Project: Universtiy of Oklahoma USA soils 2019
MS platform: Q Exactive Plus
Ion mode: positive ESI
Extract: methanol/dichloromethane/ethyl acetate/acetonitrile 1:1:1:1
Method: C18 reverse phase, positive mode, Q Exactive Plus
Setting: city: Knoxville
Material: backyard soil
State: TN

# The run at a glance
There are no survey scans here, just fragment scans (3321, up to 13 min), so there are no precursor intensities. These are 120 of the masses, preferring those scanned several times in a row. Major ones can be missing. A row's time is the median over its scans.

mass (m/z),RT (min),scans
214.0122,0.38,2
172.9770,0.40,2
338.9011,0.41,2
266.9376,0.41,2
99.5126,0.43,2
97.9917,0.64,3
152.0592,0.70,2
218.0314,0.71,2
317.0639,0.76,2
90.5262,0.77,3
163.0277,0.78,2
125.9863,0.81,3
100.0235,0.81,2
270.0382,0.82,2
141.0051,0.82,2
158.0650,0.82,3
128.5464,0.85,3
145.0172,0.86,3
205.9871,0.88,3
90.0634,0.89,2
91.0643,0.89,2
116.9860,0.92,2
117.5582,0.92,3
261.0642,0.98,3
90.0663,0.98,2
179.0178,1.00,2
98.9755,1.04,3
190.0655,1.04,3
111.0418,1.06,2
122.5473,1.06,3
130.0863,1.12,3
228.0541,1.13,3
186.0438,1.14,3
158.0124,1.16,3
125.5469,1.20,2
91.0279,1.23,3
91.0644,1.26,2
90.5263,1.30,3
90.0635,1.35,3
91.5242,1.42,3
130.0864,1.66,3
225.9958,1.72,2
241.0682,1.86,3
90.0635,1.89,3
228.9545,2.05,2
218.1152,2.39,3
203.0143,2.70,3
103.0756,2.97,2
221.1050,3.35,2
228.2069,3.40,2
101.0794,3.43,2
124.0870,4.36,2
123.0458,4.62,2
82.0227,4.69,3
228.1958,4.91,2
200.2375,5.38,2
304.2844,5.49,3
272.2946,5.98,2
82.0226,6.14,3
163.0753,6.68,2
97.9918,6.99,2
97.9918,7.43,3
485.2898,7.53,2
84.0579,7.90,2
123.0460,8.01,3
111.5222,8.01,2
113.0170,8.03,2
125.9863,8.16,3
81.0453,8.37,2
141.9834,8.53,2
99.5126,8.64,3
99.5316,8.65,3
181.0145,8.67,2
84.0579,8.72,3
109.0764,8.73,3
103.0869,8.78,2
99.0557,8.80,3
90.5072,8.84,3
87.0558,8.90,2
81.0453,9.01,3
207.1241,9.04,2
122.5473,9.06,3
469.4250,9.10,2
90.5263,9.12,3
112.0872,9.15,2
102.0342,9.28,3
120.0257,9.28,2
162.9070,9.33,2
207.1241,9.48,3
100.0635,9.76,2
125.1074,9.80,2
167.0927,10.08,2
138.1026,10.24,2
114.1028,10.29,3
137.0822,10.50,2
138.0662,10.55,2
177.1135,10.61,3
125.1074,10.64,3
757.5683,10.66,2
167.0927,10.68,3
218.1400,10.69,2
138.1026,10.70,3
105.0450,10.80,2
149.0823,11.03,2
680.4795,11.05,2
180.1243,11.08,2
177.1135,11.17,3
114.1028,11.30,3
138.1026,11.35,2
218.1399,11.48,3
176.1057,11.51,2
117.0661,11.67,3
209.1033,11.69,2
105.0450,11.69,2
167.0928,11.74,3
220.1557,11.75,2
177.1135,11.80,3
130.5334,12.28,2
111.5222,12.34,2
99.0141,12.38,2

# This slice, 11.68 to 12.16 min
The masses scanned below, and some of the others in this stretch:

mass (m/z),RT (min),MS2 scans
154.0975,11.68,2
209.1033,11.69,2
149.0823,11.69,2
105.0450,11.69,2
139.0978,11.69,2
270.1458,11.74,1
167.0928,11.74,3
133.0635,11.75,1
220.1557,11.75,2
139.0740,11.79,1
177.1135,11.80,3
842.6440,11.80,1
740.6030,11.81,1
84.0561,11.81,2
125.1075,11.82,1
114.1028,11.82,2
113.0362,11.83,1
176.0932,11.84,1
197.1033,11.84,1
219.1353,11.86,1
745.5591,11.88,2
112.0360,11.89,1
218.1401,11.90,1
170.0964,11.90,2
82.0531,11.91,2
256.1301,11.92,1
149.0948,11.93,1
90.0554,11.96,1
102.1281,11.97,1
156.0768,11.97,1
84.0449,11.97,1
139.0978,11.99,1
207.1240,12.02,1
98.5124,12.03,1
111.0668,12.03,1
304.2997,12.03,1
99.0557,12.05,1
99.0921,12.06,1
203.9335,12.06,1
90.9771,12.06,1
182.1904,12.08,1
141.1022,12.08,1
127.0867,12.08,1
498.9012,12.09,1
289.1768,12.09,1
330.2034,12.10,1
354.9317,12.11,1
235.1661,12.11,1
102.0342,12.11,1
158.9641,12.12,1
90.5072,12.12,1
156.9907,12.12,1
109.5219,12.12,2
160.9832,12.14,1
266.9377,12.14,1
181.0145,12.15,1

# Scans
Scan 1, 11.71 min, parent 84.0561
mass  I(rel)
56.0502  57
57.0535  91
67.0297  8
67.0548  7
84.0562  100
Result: Fragments with one fitting formula: 67.0548 C5H7+, 67.0297 C3H3N2+, 56.0502 C3H6N+.

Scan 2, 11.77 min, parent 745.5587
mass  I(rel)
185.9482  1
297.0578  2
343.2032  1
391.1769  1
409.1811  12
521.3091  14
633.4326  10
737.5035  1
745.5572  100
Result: Tentative formulas, best first: C43H78NaO8+, score 0.33; C40H77N2O10+, score 0.09.

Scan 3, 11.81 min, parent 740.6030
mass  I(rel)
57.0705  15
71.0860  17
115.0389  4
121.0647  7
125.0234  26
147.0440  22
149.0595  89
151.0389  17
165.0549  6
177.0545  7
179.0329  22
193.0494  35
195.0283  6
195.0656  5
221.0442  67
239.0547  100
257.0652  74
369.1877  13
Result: Tentative composition C43H82NO8+.

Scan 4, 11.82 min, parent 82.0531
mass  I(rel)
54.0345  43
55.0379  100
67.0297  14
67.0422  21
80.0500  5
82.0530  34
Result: Fragments with one fitting formula: 67.0297 C3H3N2+, 54.0345 C3H4N+.

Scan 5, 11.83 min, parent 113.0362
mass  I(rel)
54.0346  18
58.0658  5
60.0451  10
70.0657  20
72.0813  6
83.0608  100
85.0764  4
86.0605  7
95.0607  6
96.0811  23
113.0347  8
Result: Likely formula C4H4N2O2 ([M+H]+, ion C4H5N2O2+). Some main peaks are unassigned, so the spectrum may be mixed.

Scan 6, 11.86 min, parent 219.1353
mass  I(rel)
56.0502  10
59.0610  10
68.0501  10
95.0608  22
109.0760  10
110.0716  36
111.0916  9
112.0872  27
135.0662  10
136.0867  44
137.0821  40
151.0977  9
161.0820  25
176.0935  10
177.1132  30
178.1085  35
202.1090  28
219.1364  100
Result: Tentative composition C10H15N6+.

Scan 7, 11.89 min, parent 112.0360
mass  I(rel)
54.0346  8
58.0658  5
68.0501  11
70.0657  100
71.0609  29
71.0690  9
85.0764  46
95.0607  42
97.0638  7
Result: No confident match or formula.

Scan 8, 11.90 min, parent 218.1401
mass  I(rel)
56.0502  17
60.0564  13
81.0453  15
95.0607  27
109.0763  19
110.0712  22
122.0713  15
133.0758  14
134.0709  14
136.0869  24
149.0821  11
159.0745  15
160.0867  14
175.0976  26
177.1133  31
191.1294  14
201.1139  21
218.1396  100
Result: Ion formula C11H16N5+; adduct and structure open. This scan alone may not settle the call.

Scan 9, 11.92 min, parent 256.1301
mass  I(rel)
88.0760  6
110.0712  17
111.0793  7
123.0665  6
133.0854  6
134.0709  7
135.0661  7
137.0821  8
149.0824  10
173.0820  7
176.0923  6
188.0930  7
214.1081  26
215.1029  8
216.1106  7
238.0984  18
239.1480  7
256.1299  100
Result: Fragments with one fitting formula: 149.0824 C7H9N4+, 134.0709 C7H8N3+, 110.0712 C5H8N3+, 88.0760 C4H10NO+.

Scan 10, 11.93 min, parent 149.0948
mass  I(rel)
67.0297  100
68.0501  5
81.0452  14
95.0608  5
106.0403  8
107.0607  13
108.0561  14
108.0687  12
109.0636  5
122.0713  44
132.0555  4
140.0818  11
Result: Fragments with one fitting formula: 122.0713 C6H8N3+, 107.0607 C6H7N2+, 106.0403 C5H4N3+, 95.0608 C5H7N2+, 81.0452 C4H5N2+.

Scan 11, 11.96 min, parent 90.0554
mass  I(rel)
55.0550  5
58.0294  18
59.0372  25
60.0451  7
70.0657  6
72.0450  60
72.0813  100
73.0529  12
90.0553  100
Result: Tentative composition C3H8NO2+.
Possible structures for C3H7NO2 [M+H]+ (probability):
Lactamide, CC(O)C(N)=O: 0.12
none of these: 0.88

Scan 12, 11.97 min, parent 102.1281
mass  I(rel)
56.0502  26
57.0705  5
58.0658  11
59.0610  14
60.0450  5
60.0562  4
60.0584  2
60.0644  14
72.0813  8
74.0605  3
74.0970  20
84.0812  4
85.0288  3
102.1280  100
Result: Ion formula C6H16N+; adduct and structure open.

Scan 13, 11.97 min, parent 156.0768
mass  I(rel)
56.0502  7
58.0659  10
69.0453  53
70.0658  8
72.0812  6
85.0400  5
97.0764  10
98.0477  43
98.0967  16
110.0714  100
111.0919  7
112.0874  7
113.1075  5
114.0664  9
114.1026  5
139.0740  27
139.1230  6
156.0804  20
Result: [M+H]+ of C6H9N3O2, probably histidine, NC(Cc1c[nH]cn1)C(=O)O.
Possible structures for C6H9N3O2 [M+H]+ (probability):
histidine, NC(Cc1c[nH]cn1)C(=O)O: 0.76
none of these: 0.24

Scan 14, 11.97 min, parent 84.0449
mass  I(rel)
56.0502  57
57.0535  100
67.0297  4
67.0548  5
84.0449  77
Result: Precursor loses CO to 56.0502. Fragments with one fitting formula: 56.0502 C3H6N+.

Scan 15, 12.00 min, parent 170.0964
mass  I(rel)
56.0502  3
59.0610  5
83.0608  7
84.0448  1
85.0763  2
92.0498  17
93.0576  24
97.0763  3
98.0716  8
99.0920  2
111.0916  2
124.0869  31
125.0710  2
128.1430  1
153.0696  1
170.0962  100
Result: Assigned product ions: 92.0498 C6H6N+, 56.0502 C3H6N+. Ion formula C12H12N+; adduct and structure open.

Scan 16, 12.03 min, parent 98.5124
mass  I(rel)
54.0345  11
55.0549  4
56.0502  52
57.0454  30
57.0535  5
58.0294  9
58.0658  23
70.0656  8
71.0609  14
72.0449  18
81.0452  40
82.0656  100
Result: Not annotated.

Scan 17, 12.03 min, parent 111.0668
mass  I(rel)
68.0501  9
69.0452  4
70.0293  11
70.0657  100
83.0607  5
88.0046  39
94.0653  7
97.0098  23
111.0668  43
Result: Tentative composition C4H7N4+. Possibly formed in the source.

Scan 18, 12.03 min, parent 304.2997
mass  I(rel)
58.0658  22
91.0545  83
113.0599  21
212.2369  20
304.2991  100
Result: [M]+ of C21H38N; a weak lead is Benzododecinium, CCCCCCCCCCCC[N+](C)(C)Cc1ccccc1 or something close to it.

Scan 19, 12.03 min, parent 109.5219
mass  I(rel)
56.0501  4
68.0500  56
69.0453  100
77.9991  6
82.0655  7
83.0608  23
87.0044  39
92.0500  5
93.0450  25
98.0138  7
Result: No confident match or formula.

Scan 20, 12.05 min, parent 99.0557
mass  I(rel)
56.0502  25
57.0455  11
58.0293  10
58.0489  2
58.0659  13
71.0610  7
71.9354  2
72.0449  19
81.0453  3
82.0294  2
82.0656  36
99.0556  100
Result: Likely formula C4H6N2O ([M+H]+, ion C4H7N2O+).

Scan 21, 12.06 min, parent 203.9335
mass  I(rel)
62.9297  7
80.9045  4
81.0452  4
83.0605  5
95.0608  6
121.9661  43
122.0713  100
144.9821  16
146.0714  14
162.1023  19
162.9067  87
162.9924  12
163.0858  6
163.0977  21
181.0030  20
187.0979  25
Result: Reads as inorganic or metal-containing ion. This scan alone may not settle the call.

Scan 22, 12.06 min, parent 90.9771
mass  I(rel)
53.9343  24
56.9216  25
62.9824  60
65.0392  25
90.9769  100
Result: Reads as salt cluster ion.

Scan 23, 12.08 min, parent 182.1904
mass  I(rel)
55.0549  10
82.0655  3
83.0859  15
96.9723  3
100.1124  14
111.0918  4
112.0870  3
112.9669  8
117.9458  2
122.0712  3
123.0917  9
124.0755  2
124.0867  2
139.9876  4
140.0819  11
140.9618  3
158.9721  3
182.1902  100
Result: Ion formula C12H24N+; adduct and structure open.

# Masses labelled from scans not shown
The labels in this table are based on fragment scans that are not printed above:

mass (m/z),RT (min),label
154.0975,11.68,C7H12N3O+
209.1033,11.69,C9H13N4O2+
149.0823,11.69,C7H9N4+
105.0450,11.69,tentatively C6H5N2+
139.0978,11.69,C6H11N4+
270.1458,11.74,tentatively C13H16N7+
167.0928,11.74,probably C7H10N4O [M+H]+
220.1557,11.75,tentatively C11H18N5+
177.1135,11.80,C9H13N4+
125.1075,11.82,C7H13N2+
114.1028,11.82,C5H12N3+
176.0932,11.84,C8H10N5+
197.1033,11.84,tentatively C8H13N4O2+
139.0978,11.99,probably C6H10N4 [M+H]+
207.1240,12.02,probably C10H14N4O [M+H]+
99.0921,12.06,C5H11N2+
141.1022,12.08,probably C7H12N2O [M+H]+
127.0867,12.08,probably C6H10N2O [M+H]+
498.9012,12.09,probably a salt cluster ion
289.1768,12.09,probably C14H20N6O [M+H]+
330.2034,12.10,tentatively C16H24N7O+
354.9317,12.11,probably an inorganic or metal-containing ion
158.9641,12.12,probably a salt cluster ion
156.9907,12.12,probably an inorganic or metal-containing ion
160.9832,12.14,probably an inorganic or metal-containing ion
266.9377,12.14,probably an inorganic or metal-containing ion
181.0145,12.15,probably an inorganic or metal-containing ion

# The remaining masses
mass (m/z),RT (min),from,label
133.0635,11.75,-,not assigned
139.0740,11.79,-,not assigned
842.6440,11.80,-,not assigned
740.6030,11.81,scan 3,tentatively C43H82NO8+
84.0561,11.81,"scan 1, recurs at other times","not assigned (perhaps background, or a peak's tail)"
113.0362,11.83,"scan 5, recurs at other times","probably C4H4N2O2 [M+H]+ (the spectrum may be mixed) (perhaps background, or a peak's tail)"
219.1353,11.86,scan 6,tentatively C10H15N6+
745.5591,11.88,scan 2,not assigned
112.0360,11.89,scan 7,not assigned
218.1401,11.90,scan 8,probably C11H16N5+
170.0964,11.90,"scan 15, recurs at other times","probably C12H12N+ (perhaps background, or a peak's tail)"
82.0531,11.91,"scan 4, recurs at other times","not assigned (perhaps background, or a peak's tail)"
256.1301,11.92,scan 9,not assigned
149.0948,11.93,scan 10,not assigned
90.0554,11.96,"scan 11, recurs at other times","tentatively C3H8NO2+ (perhaps background, or a peak's tail)"
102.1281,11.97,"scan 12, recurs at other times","probably C6H16N+ (perhaps background, or a peak's tail)"
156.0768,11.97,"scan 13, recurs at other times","likely histidine, C6H9N3O2 [M+H]+ (perhaps background, or a peak's tail)"
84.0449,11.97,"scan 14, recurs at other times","not assigned (perhaps background, or a peak's tail)"
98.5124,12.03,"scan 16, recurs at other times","not assigned (perhaps background, or a peak's tail)"
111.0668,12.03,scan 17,tentatively C4H7N4+
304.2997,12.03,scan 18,"tentatively Benzododecinium or an isomer, C21H38N [M]+, usually a lab contaminant"
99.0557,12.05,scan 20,probably C4H6N2O [M+H]+
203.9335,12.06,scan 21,probably an inorganic or metal-containing ion
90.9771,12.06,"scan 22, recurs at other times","probably a salt cluster ion (perhaps background, or a peak's tail)"
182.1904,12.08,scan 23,probably C12H24N+
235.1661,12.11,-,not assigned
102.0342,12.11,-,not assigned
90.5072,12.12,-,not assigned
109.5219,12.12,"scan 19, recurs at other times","not assigned (perhaps background, or a peak's tail)"